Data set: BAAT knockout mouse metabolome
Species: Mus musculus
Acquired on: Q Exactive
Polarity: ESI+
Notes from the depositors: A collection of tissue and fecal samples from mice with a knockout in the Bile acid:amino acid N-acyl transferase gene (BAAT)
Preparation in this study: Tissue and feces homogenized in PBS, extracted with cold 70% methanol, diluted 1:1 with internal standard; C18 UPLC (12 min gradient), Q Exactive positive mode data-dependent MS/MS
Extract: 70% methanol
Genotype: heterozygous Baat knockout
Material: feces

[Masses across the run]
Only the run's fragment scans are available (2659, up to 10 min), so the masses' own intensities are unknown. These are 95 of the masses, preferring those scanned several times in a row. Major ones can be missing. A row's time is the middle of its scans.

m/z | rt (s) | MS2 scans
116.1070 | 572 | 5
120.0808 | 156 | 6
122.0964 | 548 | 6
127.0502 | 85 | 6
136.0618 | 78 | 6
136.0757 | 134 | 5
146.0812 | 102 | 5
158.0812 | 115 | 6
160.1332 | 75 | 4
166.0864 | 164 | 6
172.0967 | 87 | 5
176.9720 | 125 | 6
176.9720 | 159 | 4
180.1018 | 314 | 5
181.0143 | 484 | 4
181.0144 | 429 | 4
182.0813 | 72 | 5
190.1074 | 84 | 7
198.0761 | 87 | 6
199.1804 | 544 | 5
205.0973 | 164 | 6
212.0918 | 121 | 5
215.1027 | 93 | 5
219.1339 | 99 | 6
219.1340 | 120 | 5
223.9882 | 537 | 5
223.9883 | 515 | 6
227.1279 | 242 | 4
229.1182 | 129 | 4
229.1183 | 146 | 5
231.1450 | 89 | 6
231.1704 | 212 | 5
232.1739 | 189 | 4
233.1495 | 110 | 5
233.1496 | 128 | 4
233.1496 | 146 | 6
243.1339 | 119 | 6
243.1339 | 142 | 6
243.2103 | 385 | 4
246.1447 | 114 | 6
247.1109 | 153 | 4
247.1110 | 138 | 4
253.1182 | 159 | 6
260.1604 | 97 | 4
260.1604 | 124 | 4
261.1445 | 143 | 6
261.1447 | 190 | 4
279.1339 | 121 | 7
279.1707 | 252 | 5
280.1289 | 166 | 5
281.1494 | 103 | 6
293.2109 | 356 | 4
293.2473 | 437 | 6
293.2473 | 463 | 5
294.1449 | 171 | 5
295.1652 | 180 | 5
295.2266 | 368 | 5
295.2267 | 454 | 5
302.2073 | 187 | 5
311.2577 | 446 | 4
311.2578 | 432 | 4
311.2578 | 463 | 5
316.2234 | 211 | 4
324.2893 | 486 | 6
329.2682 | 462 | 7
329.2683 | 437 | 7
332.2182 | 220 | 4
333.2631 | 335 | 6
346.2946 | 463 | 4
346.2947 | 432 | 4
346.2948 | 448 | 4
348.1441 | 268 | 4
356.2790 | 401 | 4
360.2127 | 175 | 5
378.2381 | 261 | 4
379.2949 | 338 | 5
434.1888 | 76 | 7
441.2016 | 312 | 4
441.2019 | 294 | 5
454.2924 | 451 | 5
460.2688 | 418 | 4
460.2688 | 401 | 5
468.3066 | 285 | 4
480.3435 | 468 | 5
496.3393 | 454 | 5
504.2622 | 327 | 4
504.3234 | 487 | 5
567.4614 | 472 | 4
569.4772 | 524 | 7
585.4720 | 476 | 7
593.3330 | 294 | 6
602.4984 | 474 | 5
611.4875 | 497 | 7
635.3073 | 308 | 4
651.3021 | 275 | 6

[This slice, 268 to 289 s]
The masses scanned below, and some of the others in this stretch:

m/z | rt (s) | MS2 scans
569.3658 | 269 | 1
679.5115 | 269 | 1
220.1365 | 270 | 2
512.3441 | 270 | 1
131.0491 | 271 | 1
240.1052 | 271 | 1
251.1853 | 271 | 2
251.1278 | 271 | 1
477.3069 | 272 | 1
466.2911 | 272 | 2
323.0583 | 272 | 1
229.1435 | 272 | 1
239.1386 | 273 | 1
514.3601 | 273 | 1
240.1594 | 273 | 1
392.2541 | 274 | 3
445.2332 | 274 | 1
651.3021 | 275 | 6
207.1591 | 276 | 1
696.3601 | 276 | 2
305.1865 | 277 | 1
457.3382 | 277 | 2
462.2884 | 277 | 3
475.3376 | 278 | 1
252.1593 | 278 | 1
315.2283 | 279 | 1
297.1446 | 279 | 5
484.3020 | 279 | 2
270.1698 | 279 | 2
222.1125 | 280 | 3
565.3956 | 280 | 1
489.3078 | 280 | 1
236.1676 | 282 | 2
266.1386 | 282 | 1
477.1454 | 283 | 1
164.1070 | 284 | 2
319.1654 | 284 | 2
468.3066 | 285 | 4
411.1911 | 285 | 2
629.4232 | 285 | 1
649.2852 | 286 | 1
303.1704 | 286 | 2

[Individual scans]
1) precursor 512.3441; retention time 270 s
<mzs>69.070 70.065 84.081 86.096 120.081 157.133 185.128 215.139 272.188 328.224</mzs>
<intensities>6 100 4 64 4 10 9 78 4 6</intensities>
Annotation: Ion C25H46N5O6+, likely [M+H]+ of C25H45N5O6; structure open. Estimated probability 0.99. Class: Polypeptides.
Peaks:
272.188 C15H22N5+
215.139 C10H19N2O3+
185.128 C9H17N2O2+
157.133 C8H17N2O+
86.096 C5H12N+
70.065 C4H8N+
69.070 C5H9+

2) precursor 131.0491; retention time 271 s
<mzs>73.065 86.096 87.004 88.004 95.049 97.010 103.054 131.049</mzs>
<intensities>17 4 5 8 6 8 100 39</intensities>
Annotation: Ion formula C9H7O+; adduct and structure open. Possibly formed in the source. Estimated probability 0.99.
Peaks:
131.049 precursor
103.054 C8H7+ (CO lost)

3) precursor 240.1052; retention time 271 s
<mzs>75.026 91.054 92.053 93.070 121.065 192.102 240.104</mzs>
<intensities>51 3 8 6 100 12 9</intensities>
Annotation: Ion C12H18NO2S+, likely [M+H]+ of C12H17NO2S; structure open. Estimated probability 0.91. Class: Phenols.
Peaks:
240.104 precursor
192.102 C11H14NO2+ (CH4S lost)
121.065 C8H9O+
93.070 C7H9+
92.053 C3H10NS+
75.026 C3H7S+

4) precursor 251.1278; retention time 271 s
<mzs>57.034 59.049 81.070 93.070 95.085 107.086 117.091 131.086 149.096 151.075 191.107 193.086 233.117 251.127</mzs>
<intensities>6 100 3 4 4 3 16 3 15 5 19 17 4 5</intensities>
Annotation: Ion formula C14H19O4+; adduct and structure open. Estimated probability 0.99.
Peaks:
251.127 precursor
193.086 C11H13O3+ (C3H6O lost)
191.107 C12H15O2+ (C2H4O2 lost)
151.075 C9H11O2+
149.096 C10H13O+
117.091 C6H13O2+
95.085 C7H11+
59.049 C3H7O+
57.034 C3H5O+

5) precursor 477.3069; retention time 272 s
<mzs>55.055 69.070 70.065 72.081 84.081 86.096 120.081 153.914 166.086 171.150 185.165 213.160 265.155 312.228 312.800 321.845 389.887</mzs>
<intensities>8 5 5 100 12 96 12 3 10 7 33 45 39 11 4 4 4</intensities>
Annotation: Ion C25H41N4O5+, likely [M+H]+ of C25H40N4O5; structure open. Estimated probability 1.00. Class: Polypeptides.
Structure candidates for C25H40N4O5 [M+H]+, most likely first:
CCC(C)C(N)C(=O)NC(C(=O)NC(C(=O)NC(Cc1ccccc1)C(=O)O)C(C)C)C(C)C (in silico): 19%
CC(C)CC(N)C(=O)NC(C(=O)NC(C(=O)NC(Cc1ccccc1)C(=O)O)C(C)C)C(C)C (in silico): 3%
not listed: 78%
Peaks:
312.228 C16H30N3O3+
265.155 C14H21N2O3+
213.160 C11H21N2O2+
185.165 C10H21N2O+
171.150 C9H19N2O+
166.086 C9H12NO2+
120.081 C8H10N+
86.096 C5H12N+
84.081 C5H10N+
72.081 C4H10N+
70.065 C4H8N+
69.070 C5H9+
55.055 C4H7+

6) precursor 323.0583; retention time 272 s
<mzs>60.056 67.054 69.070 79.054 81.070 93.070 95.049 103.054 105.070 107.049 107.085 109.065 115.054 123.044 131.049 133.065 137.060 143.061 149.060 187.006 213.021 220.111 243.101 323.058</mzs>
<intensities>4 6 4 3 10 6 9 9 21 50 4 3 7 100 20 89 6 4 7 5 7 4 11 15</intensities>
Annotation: Ion C15H15O6S+, likely [M+H]+ of C15H14O6S; structure open. Estimated probability 0.96.
Structure candidates for C15H14O6S [M+H]+, most likely first:
O=S(=O)(O)Oc1ccc(C2COc3cc(O)ccc3C2)cc1: 31%
not listed: 69%
Peaks:
323.058 precursor
243.101 C15H15O3+ (SO3 lost)
213.021 C9H9O4S+
187.006 C7H7O4S+
149.060 C9H9O2+
137.060 C8H9O2+
133.065 C9H9O+
131.049 C9H7O+
123.044 C7H7O2+
115.054 C9H7+
107.085 C8H11+
107.049 C7H7O+
105.070 C8H9+
103.054 C8H7+
95.049 C6H7O+
93.070 C7H9+
81.070 C6H9+
69.070 C5H9+
67.054 C5H7+

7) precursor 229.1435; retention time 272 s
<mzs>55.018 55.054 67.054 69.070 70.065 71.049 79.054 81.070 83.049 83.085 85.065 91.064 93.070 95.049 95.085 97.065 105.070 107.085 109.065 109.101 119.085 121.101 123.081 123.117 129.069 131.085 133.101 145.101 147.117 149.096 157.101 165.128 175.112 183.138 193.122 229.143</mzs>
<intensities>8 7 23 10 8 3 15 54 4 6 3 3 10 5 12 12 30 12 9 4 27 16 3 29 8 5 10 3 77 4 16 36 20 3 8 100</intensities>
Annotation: C12H20O4, seen as [M+H]+: FA 12:2;O2. Class: fatty acid.
Peaks:
229.143 precursor
193.122 C12H17O2+ (2 H2O lost)
183.138 C11H19O2+ (CH2O2 lost)
175.112 C12H15O+ (3 H2O lost)
165.128 C11H17O+ (CH2O2 + H2O lost)
157.101 C12H13+
147.117 C11H15+
133.101 C10H13+
131.085 C10H11+
129.069 C10H9+
123.117 C9H15+
123.081 C8H11O+
121.101 C9H13+
119.085 C9H11+
109.101 C8H13+
109.065 C7H9O+
107.085 C8H11+
105.070 C8H9+
97.065 C6H9O+
95.085 C7H11+
95.049 C6H7O+
93.070 C7H9+
85.065 C5H9O+
83.085 C6H11+
83.049 C5H7O+
81.070 C6H9+
79.054 C6H7+
71.049 C4H7O+
69.070 C5H9+
67.054 C5H7+
55.054 C4H7+
55.018 C3H3O+

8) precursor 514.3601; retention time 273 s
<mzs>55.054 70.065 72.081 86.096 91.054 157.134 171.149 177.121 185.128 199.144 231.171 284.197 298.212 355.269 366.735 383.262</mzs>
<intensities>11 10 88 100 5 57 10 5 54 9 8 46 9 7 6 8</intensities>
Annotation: Ion C25H48N5O6+, likely [M+H]+ of C25H47N5O6; structure open. Estimated probability 0.99.
Peaks:
355.269 C18H35N4O3+
298.212 C15H28N3O3+
284.197 C14H26N3O3+
231.171 C11H23N2O3+
199.144 C10H19N2O2+
185.128 C9H17N2O2+
171.149 C9H19N2O+
157.134 C8H17N2O+
91.054 C7H7+
86.096 C5H12N+
72.081 C4H10N+
70.065 C4H8N+
55.054 C4H7+

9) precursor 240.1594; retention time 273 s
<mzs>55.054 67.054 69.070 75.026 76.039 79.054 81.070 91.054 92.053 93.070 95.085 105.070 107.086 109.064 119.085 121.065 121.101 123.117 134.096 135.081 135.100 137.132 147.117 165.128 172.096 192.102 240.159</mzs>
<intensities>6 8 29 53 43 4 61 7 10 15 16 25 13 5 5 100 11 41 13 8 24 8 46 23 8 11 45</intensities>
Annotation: Ion formula C13H22NO3+; adduct and structure open. Estimated probability 1.00. Class: Carboxylic acids and derivatives.
Structure candidates for C13H21NO3 [M+H]+, most likely first:
CC(C)=CCCC(C)=CCC(=O)NCC(=O)O (in silico): 18%
not listed: 82%
Peaks:
240.159 precursor
192.102 C11H14NO2+
172.096 C8H14NO3+ (C5H8 lost)
165.128 C11H17O+ (C2H5NO2 lost)
147.117 C11H15+ (C2H7NO3 lost)
137.132 C10H17+
135.081 C9H11O+
134.096 C9H12N+
123.117 C9H15+
121.101 C9H13+
121.065 C8H9O+
119.085 C9H11+
109.064 C7H9O+
107.086 C8H11+
105.070 C8H9+
95.085 C7H11+
93.070 C7H9+
91.054 C7H7+
81.070 C6H9+
79.054 C6H7+
76.039 C2H6NO2+
69.070 C5H9+
67.054 C5H7+
55.054 C4H7+

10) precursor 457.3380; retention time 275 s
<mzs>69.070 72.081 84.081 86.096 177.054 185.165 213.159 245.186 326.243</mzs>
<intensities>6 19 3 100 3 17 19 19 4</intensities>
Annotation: Ion C23H45N4O5+, likely [M+H]+ of C23H44N4O5; structure open. Estimated probability 0.98.
Peaks:
326.243 C17H32N3O3+
245.186 C12H25N2O3+
213.159 C11H21N2O2+
185.165 C10H21N2O+
86.096 C5H12N+
72.081 C4H10N+
69.070 C5H9+

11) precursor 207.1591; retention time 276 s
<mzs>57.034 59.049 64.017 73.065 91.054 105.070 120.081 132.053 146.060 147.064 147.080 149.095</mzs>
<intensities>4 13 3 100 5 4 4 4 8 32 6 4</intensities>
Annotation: Ion C10H23O4+, likely [M+H]+ of C10H22O4; structure open. Estimated probability 0.97. Class: Organooxygen compounds.
Structure candidates for C10H22O4 [M+H]+, most likely first:
COCC(C)OCC(C)OCC(C)O: 41%
2-[2-(2-methoxypropoxy)propoxy]propan-1-ol, COC(C)COC(C)COC(C)CO: 8%
3-[3-(3-methoxypropoxy)propoxy]propan-1-ol, COCCCOCCCOCCCO: 5%
not listed: 46%
Peaks:
105.070 C8H9+
91.054 C7H7+
73.065 C4H9O+
59.049 C3H7O+

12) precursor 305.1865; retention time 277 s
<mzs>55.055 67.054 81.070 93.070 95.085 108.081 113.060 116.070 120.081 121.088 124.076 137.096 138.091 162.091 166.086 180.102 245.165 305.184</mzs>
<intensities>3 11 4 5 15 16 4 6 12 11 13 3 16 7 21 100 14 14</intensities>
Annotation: Ion formula C17H25N2O3+; adduct and structure open. Estimated probability 0.98.
Peaks:
305.184 precursor
245.165 C15H21N2O+ (C2H4O2 lost)
180.102 C10H14NO2+
166.086 C9H12NO2+
162.091 C10H12NO+
138.091 C8H12NO+
124.076 C7H10NO+
121.088 C8H11N+•
120.081 C8H10N+
116.070 C5H10NO2+
113.060 C6H9O2+
108.081 C7H10N+
95.085 C7H11+
93.070 C7H9+
81.070 C6H9+
67.054 C5H7+

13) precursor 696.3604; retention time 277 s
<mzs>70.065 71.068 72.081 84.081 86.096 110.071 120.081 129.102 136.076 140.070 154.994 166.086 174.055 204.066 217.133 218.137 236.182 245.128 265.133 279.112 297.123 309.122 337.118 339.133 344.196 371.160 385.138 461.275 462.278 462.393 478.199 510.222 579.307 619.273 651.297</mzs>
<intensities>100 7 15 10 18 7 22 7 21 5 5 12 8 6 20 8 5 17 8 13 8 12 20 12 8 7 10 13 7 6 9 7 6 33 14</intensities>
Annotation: Ion C38H44F2N9O2+; neutral C38H43F2N9O2, RDBE 21; structure open.
Peaks:
651.297 C36H37F2N8O2+ (C2H7N lost)
619.273 C35H33F2N8O+
344.196 C12H23FN9O2+
339.133 C15H15N8O2+
337.118 C15H12FN9+•
309.122 C11H14FN8O2+
174.055 C10H8NO2+
166.086 C9H12NO2+
140.070 C7H10NO2+
129.102 C6H13N2O+
120.081 C8H10N+
110.071 C5H8N3+
86.096 C5H12N+
84.081 C5H10N+
72.081 C4H10N+
70.065 C4H8N+

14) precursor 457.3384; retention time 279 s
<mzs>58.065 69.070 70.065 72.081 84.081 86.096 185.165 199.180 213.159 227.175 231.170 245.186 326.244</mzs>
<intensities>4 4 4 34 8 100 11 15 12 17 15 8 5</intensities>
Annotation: Ion C23H45N4O5+, likely [M+H]+ of C23H44N4O5; structure open. Estimated probability 0.99.
Peaks:
326.244 C17H32N3O3+
245.186 C12H25N2O3+
231.170 C11H23N2O3+
227.175 C12H23N2O2+
213.159 C11H21N2O2+
199.180 C11H23N2O+
185.165 C10H21N2O+
86.096 C5H12N+
84.081 C5H10N+
72.081 C4H10N+
69.070 C5H9+

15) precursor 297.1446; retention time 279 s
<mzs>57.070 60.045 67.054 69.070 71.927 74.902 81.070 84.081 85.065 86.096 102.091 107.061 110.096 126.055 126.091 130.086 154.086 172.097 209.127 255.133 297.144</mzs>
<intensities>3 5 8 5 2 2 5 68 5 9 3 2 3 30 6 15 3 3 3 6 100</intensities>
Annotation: Ion C14H21N2O5+, likely [M+H]+ of C14H20N2O5; structure open. Estimated probability 0.95. Class: Carboxylic acids and derivatives.
Structure candidates for C14H20N2O5 [M+H]+, most likely first:
CC(=O)NC(CCCCn1cc(O)c(=O)cc1C)C(=O)O (in silico): 10%
CC(=O)NC(CCCCn1ccc(=O)c(O)c1C)C(=O)O (in silico): 7%
not listed: 83%
Peaks:
297.144 precursor
255.133 C12H19N2O4+ (C2H2O lost)
154.086 C8H12NO2+
130.086 C6H12NO2+
126.091 C7H12NO+
126.055 C6H8NO2+
110.096 C7H12N+
102.091 C5H12NO+
86.096 C5H12N+
85.065 C5H9O+
84.081 C5H10N+
81.070 C6H9+
69.070 C5H9+
67.054 C5H7+
60.045 C2H6NO+
57.070 C4H9+

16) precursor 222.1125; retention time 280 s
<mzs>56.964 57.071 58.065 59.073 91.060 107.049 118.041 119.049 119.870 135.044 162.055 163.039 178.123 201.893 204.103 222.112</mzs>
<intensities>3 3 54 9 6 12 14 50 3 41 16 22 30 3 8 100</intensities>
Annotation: Ion formula C12H16NO3+; adduct and structure open. Estimated probability 1.00.
Peaks:
222.112 precursor
204.103 C12H14NO2+ (H2O lost)
178.123 C11H16NO+ (CO2 lost)
163.039 C9H7O3+ (C3H9N lost)
162.055 C9H8NO2+ (C3H8O lost)
135.044 C8H7O2+ (C4H9NO lost)
119.049 C8H7O+
118.041 C8H6O+•
107.049 C7H7O+
58.065 C3H8N+
57.071 C4H9+

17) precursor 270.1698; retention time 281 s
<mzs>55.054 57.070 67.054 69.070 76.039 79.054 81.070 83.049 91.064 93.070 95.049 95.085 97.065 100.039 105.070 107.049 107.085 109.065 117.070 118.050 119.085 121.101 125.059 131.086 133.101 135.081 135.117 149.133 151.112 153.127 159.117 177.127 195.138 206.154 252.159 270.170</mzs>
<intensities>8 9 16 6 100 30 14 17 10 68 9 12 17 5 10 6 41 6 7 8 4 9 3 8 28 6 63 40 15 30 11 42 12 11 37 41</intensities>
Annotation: Ion C14H24NO4+, likely [M+H]+ of C14H23NO4; structure open. Estimated probability 0.71. Class: Carboxylic acids and derivatives.
Structure candidates for C14H23NO4 [M+H]+, most likely first:
CCCCCC1C(=O)CCC1CC(=O)NCC(=O)O (in silico): 12%
not listed: 88%
Peaks:
270.170 precursor
252.159 C14H22NO3+ (H2O lost)
206.154 C13H20NO+ (CH2O2 + H2O lost)
195.138 C12H19O2+ (C2H5NO2 lost)
177.127 C12H17O+ (C2H7NO3 lost)
159.117 C12H15+
153.127 C10H17O+
151.112 C10H15O+
149.133 C11H17+
135.117 C10H15+
135.081 C9H11O+
133.101 C10H13+
131.086 C10H11+
121.101 C9H13+
118.050 C4H8NO3+
117.070 C9H9+
109.065 C7H9O+
107.085 C8H11+
107.049 C7H7O+
105.070 C8H9+
100.039 C4H6NO2+
97.065 C6H9O+
95.085 C7H11+
95.049 C6H7O+
93.070 C7H9+
83.049 C5H7O+
81.070 C6H9+
79.054 C6H7+
76.039 C2H6NO2+
69.070 C5H9+
67.054 C5H7+
57.070 C4H9+
55.054 C4H7+

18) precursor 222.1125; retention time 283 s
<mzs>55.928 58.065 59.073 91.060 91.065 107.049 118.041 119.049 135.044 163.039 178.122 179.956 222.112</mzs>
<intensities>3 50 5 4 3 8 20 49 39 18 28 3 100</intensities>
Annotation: Ion formula C12H16NO3+; adduct and structure open. Estimated probability 1.00.
Peaks:
222.112 precursor
178.122 C11H16NO+ (CO2 lost)
163.039 C9H7O3+ (C3H9N lost)
135.044 C8H7O2+ (C4H9NO lost)
119.049 C8H7O+
118.041 C8H6O+•
107.049 C7H7O+
58.065 C3H8N+

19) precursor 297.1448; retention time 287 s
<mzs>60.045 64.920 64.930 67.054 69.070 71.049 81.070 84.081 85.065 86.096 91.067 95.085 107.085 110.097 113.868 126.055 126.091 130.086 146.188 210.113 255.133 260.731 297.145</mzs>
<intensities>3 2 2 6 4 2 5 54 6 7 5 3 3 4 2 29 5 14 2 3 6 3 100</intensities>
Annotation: Ion C14H21N2O5+, likely [M+H]+ of C14H20N2O5; structure open. Estimated probability 0.93. Class: Carboxylic acids and derivatives.
Structure candidates for C14H20N2O5 [M+H]+, most likely first:
CC(=O)NC(CCCCn1cc(O)c(=O)cc1C)C(=O)O (in silico): 10%
CC(=O)NC(CCCCn1ccc(=O)c(O)c1C)C(=O)O (in silico): 7%
not listed: 83%
Peaks:
297.145 precursor
255.133 C12H19N2O4+ (C2H2O lost)
210.113 C11H16NO3+ (C3H5NO2 lost)
130.086 C6H12NO2+
126.091 C7H12NO+
126.055 C6H8NO2+
110.097 C7H12N+
107.085 C8H11+
95.085 C7H11+
86.096 C5H12N+
85.065 C5H9O+
84.081 C5H10N+
81.070 C6H9+
71.049 C4H7O+
69.070 C5H9+
67.054 C5H7+
60.045 C2H6NO+

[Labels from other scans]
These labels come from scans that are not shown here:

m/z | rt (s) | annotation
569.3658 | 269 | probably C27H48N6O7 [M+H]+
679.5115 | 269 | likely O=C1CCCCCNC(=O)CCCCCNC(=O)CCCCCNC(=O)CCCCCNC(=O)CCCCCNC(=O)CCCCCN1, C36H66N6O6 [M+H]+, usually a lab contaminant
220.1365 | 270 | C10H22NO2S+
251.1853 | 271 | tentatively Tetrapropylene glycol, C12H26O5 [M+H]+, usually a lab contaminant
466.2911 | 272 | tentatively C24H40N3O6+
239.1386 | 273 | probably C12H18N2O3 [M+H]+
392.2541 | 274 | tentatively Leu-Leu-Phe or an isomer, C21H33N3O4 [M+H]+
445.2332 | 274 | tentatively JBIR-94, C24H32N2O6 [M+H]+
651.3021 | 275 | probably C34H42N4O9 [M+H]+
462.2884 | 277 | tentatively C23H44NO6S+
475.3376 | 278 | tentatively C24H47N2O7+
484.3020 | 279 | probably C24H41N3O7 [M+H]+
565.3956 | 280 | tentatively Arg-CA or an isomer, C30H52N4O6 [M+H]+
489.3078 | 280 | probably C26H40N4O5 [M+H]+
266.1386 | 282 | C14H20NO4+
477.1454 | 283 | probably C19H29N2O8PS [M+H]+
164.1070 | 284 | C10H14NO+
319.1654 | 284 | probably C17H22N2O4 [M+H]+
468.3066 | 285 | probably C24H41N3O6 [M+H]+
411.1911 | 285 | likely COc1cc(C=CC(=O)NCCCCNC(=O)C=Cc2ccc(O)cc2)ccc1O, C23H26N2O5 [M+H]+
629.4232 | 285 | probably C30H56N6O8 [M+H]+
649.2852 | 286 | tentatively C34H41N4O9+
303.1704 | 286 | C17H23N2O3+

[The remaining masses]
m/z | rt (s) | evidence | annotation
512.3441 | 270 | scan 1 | probably C25H45N5O6 [M+H]+
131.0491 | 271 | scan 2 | C9H7O+
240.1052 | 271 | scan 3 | probably C12H17NO2S [M+H]+
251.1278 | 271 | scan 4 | C14H19O4+
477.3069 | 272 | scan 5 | probably C25H40N4O5 [M+H]+
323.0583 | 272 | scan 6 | probably C15H14O6S [M+H]+
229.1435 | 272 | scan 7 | putatively FA 12:2;O2, C12H20O4 [M+H]+
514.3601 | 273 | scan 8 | probably C25H47N5O6 [M+H]+
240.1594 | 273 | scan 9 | C13H22NO3+
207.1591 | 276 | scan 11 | probably C10H22O4 [M+H]+
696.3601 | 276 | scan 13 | C38H44F2N9O2+
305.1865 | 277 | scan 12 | C17H25N2O3+
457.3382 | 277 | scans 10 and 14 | probably C23H44N4O5 [M+H]+
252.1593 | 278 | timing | probably [M+H-H2O]+ of the molecule that gives 270.1698 (C14H23NO4)
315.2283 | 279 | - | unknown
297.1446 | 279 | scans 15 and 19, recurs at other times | probably C14H20N2O5 [M+H]+ (perhaps background, or a peak's tail)
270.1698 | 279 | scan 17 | probably C14H23NO4 [M+H]+
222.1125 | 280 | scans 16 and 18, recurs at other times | C12H16NO3+ (perhaps background, or a peak's tail)
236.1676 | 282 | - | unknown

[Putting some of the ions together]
- At 279 s, 2 masses probably come from one molecule, C14H23NO4: 270.1698 [M+H]+ and 252.1593 [M+H-H2O]+.